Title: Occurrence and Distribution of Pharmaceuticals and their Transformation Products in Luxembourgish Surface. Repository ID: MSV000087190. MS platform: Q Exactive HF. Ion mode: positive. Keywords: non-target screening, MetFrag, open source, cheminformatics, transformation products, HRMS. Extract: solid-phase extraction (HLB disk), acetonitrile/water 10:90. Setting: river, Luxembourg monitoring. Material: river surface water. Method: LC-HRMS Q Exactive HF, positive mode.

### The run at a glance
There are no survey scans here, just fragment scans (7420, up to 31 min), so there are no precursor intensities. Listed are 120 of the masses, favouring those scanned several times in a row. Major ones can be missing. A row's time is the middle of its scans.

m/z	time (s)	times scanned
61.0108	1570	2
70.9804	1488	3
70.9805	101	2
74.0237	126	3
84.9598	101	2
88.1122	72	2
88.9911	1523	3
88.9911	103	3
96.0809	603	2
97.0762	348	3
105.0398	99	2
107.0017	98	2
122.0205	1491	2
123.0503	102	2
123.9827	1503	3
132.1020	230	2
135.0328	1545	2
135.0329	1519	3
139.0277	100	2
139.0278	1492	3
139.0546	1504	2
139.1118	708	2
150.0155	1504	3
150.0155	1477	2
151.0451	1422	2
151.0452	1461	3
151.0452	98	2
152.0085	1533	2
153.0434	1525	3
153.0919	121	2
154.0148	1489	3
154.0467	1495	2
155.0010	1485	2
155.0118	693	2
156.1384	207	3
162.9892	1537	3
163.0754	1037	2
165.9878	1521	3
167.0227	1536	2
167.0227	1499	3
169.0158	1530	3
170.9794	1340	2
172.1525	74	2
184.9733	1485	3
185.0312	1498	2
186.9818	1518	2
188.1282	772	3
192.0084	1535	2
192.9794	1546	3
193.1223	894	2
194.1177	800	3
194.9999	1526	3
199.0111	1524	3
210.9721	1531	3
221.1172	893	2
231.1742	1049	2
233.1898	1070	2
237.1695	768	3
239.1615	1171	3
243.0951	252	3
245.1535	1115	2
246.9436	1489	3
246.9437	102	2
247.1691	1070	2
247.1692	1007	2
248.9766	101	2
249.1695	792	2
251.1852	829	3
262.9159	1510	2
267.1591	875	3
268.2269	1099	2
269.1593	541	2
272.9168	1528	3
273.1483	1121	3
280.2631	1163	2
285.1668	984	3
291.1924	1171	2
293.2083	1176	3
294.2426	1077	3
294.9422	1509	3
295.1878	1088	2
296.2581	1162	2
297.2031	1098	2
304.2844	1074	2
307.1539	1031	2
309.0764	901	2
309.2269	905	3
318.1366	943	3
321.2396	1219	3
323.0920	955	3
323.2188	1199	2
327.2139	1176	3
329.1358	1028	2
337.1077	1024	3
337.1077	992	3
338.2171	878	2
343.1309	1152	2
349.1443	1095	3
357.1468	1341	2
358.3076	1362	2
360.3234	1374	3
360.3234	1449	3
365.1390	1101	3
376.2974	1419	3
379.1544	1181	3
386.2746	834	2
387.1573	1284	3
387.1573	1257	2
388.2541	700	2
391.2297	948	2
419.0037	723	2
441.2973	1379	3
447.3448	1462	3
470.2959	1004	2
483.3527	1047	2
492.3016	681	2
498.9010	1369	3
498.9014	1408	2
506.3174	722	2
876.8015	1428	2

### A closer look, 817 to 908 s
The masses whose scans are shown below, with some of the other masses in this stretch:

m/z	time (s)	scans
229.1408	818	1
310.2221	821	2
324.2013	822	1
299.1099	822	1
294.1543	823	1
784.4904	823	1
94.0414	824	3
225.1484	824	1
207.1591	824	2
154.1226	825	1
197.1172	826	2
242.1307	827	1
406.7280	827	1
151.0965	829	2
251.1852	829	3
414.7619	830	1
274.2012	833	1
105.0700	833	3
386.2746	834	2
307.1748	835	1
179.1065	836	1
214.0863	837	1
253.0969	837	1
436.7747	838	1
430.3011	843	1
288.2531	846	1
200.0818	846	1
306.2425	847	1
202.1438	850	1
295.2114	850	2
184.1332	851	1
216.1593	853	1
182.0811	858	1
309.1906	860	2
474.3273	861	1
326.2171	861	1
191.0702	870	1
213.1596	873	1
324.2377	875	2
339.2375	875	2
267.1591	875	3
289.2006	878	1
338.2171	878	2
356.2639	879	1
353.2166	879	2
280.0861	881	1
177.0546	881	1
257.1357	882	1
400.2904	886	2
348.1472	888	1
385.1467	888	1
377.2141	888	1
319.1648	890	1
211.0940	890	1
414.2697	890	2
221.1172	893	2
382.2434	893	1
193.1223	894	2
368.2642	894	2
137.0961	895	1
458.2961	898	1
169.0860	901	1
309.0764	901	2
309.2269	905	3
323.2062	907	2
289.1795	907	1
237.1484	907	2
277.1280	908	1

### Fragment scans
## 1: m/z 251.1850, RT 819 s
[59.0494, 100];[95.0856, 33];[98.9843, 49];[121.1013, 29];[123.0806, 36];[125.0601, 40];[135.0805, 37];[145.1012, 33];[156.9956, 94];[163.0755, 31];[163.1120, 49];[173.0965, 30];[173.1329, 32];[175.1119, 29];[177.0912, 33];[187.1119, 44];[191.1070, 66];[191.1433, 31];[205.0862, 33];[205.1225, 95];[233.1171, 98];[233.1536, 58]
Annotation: Ion formula probably C12H27O5+.

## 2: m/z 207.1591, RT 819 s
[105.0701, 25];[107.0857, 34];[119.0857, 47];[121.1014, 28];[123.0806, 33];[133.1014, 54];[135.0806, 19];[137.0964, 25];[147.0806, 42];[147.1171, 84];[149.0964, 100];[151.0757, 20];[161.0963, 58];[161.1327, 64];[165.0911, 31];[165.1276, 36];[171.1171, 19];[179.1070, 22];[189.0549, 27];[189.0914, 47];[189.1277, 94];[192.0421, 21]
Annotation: Ion formula probably C10H23O4+. This scan alone may not settle the call.

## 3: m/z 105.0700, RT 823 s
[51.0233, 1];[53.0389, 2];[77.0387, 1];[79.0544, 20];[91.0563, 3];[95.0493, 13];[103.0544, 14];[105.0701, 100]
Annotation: Composition C8H9+; not identified further.

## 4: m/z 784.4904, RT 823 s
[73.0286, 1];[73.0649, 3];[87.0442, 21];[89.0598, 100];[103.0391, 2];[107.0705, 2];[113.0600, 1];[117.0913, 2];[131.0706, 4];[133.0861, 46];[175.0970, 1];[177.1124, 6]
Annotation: Likely HO-PEG17-OH, OCCOCCOCCOCCOCCOCCOCCOCCOCCOCCOCCOCCOCCOCCOCCOCCOCCO (C34H70O18, [M+NH4]+). Estimated probability 0.87. Likely class: Organooxygen compounds.
Candidates for C34H70O18 [M+NH4]+, with the chance of each:
  HO-PEG17-OH, OCCOCCOCCOCCOCCOCCOCCOCCOCCOCCOCCOCCOCCOCCOCCOCCOCCO 87%
  something else 13%
Annotated peaks:
  87.0442 C4H7O2+
  89.0598 C4H9O2+
  131.0706 C6H11O3+
  133.0861 C6H13O3+
  177.1124 C8H17O4+

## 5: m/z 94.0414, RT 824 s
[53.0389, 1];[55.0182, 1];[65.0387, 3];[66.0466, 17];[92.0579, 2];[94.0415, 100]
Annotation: Precursor loses CO to 66.0466. Low-mass fragments fit 65.0387 C5H5+, 53.0389 C4H5+.

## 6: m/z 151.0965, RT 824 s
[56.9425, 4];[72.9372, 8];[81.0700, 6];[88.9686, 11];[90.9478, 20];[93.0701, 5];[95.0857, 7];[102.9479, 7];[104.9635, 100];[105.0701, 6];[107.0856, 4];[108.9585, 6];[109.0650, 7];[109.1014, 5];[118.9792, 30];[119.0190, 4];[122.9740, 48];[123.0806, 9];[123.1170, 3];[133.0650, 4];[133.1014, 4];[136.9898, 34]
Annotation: Likely formula C6H14O4 ([M+H]+, ion C6H15O4+). Much of the strong signal is not assigned to this ion.

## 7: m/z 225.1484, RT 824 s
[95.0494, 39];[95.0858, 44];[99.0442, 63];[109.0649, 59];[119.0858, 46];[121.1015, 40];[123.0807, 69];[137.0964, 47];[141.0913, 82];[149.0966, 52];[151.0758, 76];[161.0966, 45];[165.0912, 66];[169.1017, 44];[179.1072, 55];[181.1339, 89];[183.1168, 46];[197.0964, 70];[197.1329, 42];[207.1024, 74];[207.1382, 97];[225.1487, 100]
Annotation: Likely formula C13H20O3 ([M+H]+, ion C13H21O3+). Estimated probability 0.84.
Annotated peaks:
  95.0494 C6H7O+
  95.0858 C7H11+
  99.0442 C5H7O2+
  109.0649 C7H9O+
  119.0858 C9H11+
  121.1015 C9H13+
  123.0807 C8H11O+
  137.0964 C9H13O+ (loss of C4H8O2)
  141.0913 C8H13O2+ (loss of C5H8O)
  149.0966 C10H13O+ (loss of C3H8O2)
  151.0758 C9H11O2+ (loss of C4H10O)
  161.0966 C11H13O+
  165.0912 C10H13O2+ (loss of C3H8O)
  179.1072 C11H15O2+ (loss of C2H6O)
  207.1382 C13H19O2+ (loss of H2O)
  225.1487 C13H21O3+ (precursor)

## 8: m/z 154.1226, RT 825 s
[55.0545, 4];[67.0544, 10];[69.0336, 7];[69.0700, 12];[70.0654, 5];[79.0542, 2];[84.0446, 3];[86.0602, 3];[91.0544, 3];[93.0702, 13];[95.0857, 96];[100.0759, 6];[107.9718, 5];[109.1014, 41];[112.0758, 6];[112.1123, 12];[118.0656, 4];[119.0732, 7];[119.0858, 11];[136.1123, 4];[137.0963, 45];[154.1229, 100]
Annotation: Composition C9H16NO+; not identified further. Estimated probability 1.00.
Candidates for C9H15NO [M+H]+, with the chance of each:
  Gabapentin-lactam, O=C1CC2(CCCCC2)CN1 6%
  3,4,5,6,7,8-hexahydro-1H-azecin-2-one, O=C1CCCCCCC=CN1 6%
  something else 88%
Annotated peaks:
  55.0545 C4H7+ (loss of C5H9NO)
  67.0544 C5H7+ (loss of C4H9NO)
  69.0336 C4H5O+ (loss of C5H11N)
  69.0700 C5H9+ (loss of C4H7NO)
  70.0654 C4H8N+ (loss of C5H8O)
  93.0702 C7H9+ (loss of C2H7NO)
  95.0857 C7H11+ (loss of C2H5NO)
  100.0759 C5H10NO+ (loss of C4H6)
  109.1014 C8H13+ (loss of CH3NO)
  112.0758 C6H10NO+ (loss of C3H6)
  112.1123 C7H14N+ (loss of C2H2O)
  119.0858 C9H11+ (loss of H2O + NH3)
  137.0963 C9H13O+ (loss of NH3)
  154.1229 C9H16NO+ (precursor)

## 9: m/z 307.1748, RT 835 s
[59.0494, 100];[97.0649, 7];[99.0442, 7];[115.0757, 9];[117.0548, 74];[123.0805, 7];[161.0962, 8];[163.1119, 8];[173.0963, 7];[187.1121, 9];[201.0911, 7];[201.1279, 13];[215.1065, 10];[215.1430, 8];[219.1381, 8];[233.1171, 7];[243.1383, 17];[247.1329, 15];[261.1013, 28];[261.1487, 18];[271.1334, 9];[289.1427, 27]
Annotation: Low-mass fragments fit 117.0548 C5H9O3+, 115.0757 C6H11O2+, 99.0442 C5H7O2+, 97.0649 C6H9O+, 59.0494 C3H7O+. Tentative formulas, best first: C14H27O7+ 0.14.

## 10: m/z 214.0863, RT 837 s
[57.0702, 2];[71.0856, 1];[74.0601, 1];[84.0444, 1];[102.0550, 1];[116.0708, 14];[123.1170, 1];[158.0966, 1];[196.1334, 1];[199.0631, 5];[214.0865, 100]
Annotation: Ion formula probably C13H12NO2+.

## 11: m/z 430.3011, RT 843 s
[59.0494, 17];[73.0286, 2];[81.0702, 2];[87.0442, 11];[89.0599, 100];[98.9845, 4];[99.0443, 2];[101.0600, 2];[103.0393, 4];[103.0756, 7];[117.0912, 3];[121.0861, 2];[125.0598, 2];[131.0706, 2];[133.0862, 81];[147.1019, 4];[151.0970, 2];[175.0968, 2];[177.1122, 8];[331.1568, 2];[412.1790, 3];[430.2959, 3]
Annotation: Likely formula C19H40O9 ([M+NH4]+, ion C19H44NO9+). Estimated probability 0.97.
Annotated peaks:
  59.0494 C3H7O+
  87.0442 C4H7O2+
  89.0599 C4H9O2+
  103.0756 C5H11O2+
  133.0862 C6H13O3+
  177.1122 C8H17O4+

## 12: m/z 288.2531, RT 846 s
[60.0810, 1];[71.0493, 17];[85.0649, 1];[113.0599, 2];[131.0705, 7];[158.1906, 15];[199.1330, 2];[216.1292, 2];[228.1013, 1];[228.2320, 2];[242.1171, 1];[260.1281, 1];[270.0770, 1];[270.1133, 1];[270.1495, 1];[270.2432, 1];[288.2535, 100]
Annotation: Composition C16H34NO3+; not identified further. Estimated probability 0.99.
Annotated peaks:
  71.0493 C4H7O+
  113.0599 C6H9O2+
  131.0705 C6H11O3+
  158.1906 C10H24N+
  228.2320 C14H30NO+ (loss of C2H4O2)
  288.2535 C16H34NO3+ (precursor)

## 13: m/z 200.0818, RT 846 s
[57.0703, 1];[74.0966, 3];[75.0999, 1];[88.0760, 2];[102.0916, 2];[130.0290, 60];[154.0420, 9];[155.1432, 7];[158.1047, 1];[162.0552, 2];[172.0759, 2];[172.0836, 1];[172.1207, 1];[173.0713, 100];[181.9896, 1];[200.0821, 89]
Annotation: Ion formula probably C11H10N3O+. Estimated probability 0.58.
Annotated peaks:
  173.0713 C10H9N2O+ (loss of HCN)
  200.0821 C11H10N3O+ (precursor)

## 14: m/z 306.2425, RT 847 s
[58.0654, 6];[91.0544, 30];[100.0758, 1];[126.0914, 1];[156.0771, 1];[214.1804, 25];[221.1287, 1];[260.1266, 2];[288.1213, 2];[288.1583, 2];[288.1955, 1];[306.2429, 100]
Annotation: Likely formula C19H32NO2 ([M]+, ion C19H32NO2+). Estimated probability 0.85.
Candidates, with the chance of each:
  C[N+](C)(CCCCCCCCCC(=O)O)Cc1ccccc1 as [M]+ (in silico) 16%
  O=C(O)CCCCCCCCCCCNCc1ccccc1 as [M+H]+ (in silico) 3%
  something else 81%
Annotated peaks:
  58.0654 C3H8N+
  91.0544 C7H7+
  214.1804 C12H24NO2+ (loss of C7H8)
  306.2429 C19H32NO2+ (precursor)

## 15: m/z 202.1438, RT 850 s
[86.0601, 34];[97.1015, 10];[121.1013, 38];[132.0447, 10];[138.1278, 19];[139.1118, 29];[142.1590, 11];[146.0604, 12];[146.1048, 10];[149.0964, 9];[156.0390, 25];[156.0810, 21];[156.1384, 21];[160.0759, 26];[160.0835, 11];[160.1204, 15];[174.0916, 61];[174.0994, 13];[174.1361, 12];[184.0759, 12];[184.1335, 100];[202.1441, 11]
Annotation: Likely formula C10H19NO3 ([M+H]+, ion C10H20NO3+). Estimated probability 0.93.
Annotated peaks:
  86.0601 C4H8NO+
  97.1015 C7H13+
  121.1013 C9H13+
  138.1278 C9H16N+ (loss of CH2O2 + H2O)
  139.1118 C9H15O+ (loss of CH5NO2)
  149.0964 C10H13O+ (loss of 2 H2O + NH3)
  156.1384 C9H18NO+ (loss of CH2O2)
  184.1335 C10H18NO2+ (loss of H2O)
  202.1441 C10H20NO3+ (precursor)

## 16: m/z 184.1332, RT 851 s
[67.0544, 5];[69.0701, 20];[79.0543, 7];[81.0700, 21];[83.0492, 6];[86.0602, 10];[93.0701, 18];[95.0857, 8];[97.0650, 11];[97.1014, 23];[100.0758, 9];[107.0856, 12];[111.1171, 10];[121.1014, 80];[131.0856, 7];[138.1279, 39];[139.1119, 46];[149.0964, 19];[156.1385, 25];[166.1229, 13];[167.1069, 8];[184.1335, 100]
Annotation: Comes out with scan 15, and together they fit one molecule, C10H19NO3, as [M+H]+ there and [M+H-H2O]+ here. That would make the ion C10H18NO2+.
Annotated peaks:
  67.0544 C5H7+
  69.0701 C5H9+
  79.0543 C6H7+
  81.0700 C6H9+
  83.0492 C5H7O+
  93.0701 C7H9+ (loss of C3H9NO2)
  95.0857 C7H11+ (loss of C3H7NO2)
  97.0650 C6H9O+ (loss of C4H9NO)
  97.1014 C7H13+ (loss of C3H5NO2)
  107.0856 C8H11+ (loss of C2H7NO2)
  111.1171 C8H15+ (loss of C2H3NO2)
  121.1014 C9H13+ (loss of CH5NO2)
  131.0856 C10H11+ (loss of 2 H2O + NH3)
  138.1279 C9H16N+ (loss of CH2O2)
  139.1119 C9H15O+ (loss of CH3NO)
  149.0964 C10H13O+ (loss of H2O + NH3)
  156.1385 C9H18NO+ (loss of CO)
  166.1229 C10H16NO+ (loss of H2O)
  167.1069 C10H15O2+ (loss of NH3)
  184.1335 C10H18NO2+ (precursor)

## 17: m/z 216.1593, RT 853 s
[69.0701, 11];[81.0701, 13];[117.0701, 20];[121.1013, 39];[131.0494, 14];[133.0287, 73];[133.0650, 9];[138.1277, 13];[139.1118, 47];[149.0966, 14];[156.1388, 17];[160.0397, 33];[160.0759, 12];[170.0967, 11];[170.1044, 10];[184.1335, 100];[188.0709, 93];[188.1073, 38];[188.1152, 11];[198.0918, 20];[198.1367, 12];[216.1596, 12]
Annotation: Likely formula C11H21NO3 ([M+H]+, ion C11H22NO3+).

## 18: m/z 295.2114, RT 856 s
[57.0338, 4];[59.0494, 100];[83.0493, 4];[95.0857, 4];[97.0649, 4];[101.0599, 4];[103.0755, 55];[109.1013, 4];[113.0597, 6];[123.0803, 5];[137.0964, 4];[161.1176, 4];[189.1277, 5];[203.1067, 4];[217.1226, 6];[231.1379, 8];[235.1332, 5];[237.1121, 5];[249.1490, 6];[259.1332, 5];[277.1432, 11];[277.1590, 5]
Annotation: Likely formula C14H30O6 ([M+H]+, ion C14H31O6+). Estimated probability 0.94. Likely class: Organooxygen compounds.
Candidates for C14H30O6 [M+H]+, with the chance of each:
  CC(O)COC(C)COC(C)COC(C)COCCO (in silico) 13%
  something else 87%
Annotated peaks:
  59.0494 C3H7O+
  103.0755 C5H11O2+
  113.0597 C6H9O2+
  123.0803 C8H11O+

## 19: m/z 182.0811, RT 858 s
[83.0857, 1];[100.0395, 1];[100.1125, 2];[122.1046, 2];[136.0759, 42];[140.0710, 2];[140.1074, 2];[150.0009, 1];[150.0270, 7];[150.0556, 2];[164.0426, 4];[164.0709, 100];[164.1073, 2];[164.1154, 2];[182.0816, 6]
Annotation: Likely formula C9H11NO3 ([M+H]+, ion C9H12NO3+). Estimated probability 0.85.
Candidates for C9H11NO3 [M+H]+, with the chance of each:
  Tyrosine, NC(Cc1ccc(O)cc1)C(=O)O 13%
  something else 87%
Annotated peaks:
  136.0759 C8H10NO+ (loss of CH2O2)
  164.0709 C9H10NO2+ (loss of H2O)
  182.0816 C9H12NO3+ (precursor)

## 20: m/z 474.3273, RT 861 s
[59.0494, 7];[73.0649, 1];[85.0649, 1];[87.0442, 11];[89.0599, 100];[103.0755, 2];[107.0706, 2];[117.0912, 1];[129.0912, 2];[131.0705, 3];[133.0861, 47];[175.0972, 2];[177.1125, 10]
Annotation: Likely formula C21H44O10 ([M+NH4]+, ion C21H48NO10+). Estimated probability 0.98. Likely class: Organooxygen compounds.
Candidates for C21H44O10 [M+NH4]+, with the chance of each:
  CCOCCOCCOCCOCCOCCOCCOCCOCCOCCOC 12%
  something else 88%
Annotated peaks:
  59.0494 C3H7O+
  87.0442 C4H7O2+
  89.0599 C4H9O2+
  133.0861 C6H13O3+
  177.1125 C8H17O4+

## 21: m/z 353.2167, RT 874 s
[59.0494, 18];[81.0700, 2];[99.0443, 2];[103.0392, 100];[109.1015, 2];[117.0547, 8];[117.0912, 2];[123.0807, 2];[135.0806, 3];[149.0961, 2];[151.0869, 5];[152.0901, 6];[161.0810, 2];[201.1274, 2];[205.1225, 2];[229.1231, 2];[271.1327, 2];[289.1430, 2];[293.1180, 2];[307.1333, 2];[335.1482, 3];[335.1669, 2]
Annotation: Composition C16H33O8+; not identified further. Estimated probability 0.99.
Annotated peaks:
  59.0494 C3H7O+
  103.0392 C4H7O3+
  117.0547 C5H9O3+

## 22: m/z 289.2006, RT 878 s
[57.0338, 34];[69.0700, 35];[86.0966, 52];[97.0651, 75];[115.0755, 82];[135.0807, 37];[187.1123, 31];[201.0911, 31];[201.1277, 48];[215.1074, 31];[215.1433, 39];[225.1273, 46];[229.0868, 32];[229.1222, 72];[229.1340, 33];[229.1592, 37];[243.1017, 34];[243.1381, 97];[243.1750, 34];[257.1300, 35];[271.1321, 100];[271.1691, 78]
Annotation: Low-mass fragments fit 115.0755 C6H11O2+, 97.0651 C6H9O+, 86.0966 C5H12N+, 69.0700 C5H9+, 57.0338 C3H5O+.

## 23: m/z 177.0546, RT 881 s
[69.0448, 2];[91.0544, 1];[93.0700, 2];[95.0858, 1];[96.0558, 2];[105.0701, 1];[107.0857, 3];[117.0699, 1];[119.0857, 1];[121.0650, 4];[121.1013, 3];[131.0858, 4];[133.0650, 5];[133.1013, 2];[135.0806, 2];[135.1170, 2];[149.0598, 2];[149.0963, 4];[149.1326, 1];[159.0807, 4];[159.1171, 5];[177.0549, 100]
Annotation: Ion formula probably C10H9O3+.

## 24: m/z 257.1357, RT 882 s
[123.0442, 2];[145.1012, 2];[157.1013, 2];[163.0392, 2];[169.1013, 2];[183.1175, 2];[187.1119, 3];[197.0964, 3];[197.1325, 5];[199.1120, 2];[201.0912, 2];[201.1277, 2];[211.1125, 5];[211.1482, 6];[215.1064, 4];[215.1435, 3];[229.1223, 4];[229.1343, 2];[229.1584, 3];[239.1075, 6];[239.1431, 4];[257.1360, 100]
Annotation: Low-mass fragments fit 169.1013 C13H13+, 157.1013 C12H13+, 145.1012 C11H13+.

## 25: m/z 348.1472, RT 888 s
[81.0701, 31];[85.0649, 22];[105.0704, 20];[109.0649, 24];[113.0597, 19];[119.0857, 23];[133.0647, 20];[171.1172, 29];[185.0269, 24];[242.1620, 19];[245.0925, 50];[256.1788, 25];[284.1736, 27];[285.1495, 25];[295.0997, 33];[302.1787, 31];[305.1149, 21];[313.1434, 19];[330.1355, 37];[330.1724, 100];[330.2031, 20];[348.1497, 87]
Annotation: Low-mass fragments fit 171.1172 C13H15+, 119.0857 C9H11+, 113.0597 C6H9O2+, 109.0649 C7H9O+, 105.0704 C8H9+, 85.0649 C5H9O+, 81.0701 C6H9+.

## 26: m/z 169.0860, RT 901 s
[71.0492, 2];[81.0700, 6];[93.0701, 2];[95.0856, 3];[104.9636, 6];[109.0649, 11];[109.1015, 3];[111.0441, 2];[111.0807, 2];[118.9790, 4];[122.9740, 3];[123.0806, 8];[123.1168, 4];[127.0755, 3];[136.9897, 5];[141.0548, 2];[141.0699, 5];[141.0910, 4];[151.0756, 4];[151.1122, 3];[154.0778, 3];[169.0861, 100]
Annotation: Likely formula C9H12O3 ([M+H]+, ion C9H13O3+). Estimated probability 0.72.
Candidates for C9H12O3 [M+H]+, with the chance of each:
  methylhexahydrophthalic anhydride, CC12CCCCC1C(=O)OC2=O 14%
  Salinilactone E, CC(C)C(=O)C12CC1COC2=O 8%
  CC12CCC(=O)C1CC(=O)OC2 5%
  something else 73%
Annotated peaks:
  71.0492 C4H7O+ (loss of C5H6O2)
  81.0700 C6H9+ (loss of C3H4O3)
  93.0701 C7H9+ (loss of C2H4O3)
  95.0856 C7H11+ (loss of C2H2O3)
  109.0649 C7H9O+ (loss of C2H4O2)
  111.0441 C6H7O2+ (loss of C3H6O)
  111.0807 C7H11O+ (loss of C2H2O2)
  123.0806 C8H11O+ (loss of CH2O2)
  127.0755 C7H11O2+ (loss of C2H2O)
  141.0548 C7H9O3+ (loss of C2H4)
  141.0910 C8H13O2+ (loss of CO)
  151.0756 C9H11O2+ (loss of H2O)
  169.0861 C9H13O3+ (precursor)

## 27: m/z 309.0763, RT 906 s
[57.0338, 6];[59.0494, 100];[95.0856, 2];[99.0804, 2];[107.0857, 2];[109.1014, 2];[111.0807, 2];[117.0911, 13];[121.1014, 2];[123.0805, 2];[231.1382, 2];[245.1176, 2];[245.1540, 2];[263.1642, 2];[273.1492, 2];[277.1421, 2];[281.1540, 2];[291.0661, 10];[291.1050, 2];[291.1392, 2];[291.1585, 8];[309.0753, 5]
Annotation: Tentative formulas, best first: C18H13O5+ 0.89. Assuming C18H13O5+: assigned ions: 291.0661 C18H11O4+, 57.0338 C3H5O+.

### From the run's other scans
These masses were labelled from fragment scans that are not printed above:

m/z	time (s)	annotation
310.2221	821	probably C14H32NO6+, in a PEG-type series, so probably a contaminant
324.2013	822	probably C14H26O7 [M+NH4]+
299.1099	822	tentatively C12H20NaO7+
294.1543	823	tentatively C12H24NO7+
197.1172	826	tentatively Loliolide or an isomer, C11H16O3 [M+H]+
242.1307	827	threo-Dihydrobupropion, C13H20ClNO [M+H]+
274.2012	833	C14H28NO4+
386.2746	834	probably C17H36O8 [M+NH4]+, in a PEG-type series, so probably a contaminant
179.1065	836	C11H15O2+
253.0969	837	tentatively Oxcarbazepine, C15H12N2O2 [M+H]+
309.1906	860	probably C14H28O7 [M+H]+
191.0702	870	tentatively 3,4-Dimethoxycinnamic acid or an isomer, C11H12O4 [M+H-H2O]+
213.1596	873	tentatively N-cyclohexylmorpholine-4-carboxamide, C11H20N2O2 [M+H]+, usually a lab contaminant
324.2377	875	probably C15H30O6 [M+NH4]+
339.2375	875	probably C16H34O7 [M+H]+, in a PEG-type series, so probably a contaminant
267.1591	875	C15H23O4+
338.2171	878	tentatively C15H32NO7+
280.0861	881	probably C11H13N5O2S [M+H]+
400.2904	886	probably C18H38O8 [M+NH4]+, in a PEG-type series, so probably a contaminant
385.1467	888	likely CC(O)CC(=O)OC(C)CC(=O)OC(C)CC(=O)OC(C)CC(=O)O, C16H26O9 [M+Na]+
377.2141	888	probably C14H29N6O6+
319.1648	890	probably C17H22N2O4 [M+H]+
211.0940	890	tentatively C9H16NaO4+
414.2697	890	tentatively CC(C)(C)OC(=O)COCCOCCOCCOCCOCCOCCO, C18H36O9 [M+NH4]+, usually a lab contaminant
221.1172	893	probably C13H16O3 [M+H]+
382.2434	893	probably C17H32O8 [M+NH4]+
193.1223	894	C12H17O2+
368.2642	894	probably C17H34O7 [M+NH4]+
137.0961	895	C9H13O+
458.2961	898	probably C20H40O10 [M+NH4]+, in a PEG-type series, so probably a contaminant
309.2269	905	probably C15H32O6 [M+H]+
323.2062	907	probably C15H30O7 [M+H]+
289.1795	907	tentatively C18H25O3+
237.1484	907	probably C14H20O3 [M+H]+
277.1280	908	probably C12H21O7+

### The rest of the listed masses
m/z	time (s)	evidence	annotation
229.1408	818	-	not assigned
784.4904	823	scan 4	likely HO-PEG17-OH, C34H70O18 [M+NH4]+, usually a lab contaminant
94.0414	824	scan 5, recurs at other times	not assigned (perhaps background, or a peak's tail)
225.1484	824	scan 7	probably C13H20O3 [M+H]+
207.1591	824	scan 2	tentatively C10H23O4+, in a PEG-type series, so probably a contaminant
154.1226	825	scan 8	C9H16NO+
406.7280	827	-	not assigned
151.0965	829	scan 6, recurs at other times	probably C6H14O4 [M+H]+ (the spectrum may be mixed) (perhaps background, or a peak's tail)
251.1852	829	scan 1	tentatively C12H27O5+, in a PEG-type series, so probably a contaminant
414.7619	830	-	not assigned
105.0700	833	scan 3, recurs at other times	probably C8H9+ (perhaps background, or a peak's tail)
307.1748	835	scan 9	not assigned
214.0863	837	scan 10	tentatively C13H12NO2+
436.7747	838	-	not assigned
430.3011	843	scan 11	probably C19H40O9 [M+NH4]+, in a PEG-type series, so probably a contaminant
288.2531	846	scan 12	C16H34NO3+
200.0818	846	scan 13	tentatively C11H10N3O+
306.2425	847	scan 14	probably C19H32NO2 [M]+
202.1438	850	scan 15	probably C10H19NO3 [M+H]+
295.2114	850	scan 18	probably C14H30O6 [M+H]+, in a PEG-type series, so probably a contaminant
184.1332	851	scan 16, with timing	probably [M+H-H2O]+ of the molecule that gives 202.1438 (C10H19NO3)
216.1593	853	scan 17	probably C11H21NO3 [M+H]+
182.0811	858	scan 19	probably C9H11NO3 [M+H]+
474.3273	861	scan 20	probably C21H44O10 [M+NH4]+, in a PEG-type series, so probably a contaminant
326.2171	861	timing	probably [M+NH4]+ of the molecule that gives 309.1906 (C14H28O7)
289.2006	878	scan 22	not assigned
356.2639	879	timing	probably [M+NH4]+ of the molecule that gives 339.2375 (C16H34O7), in a PEG-type series, so probably a contaminant
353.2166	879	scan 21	C16H33O8+
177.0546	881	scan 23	tentatively C10H9O3+
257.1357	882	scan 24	not assigned
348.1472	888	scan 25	not assigned
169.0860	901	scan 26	probably C9H12O3 [M+H]+
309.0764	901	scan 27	not assigned

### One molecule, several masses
- At 850 s, 2 masses probably come from one molecule, C10H19NO3: 202.1438 [M+H]+ and 184.1332 [M+H-H2O]+.
- At 860 s, 2 masses probably come from one molecule, C14H28O7: 309.1906 [M+H]+ and 326.2171 [M+NH4]+.
- At 875 s, 2 masses probably come from one molecule, C16H34O7, in a PEG-type series, so probably a contaminant: 339.2375 [M+H]+ and 356.2639 [M+NH4]+.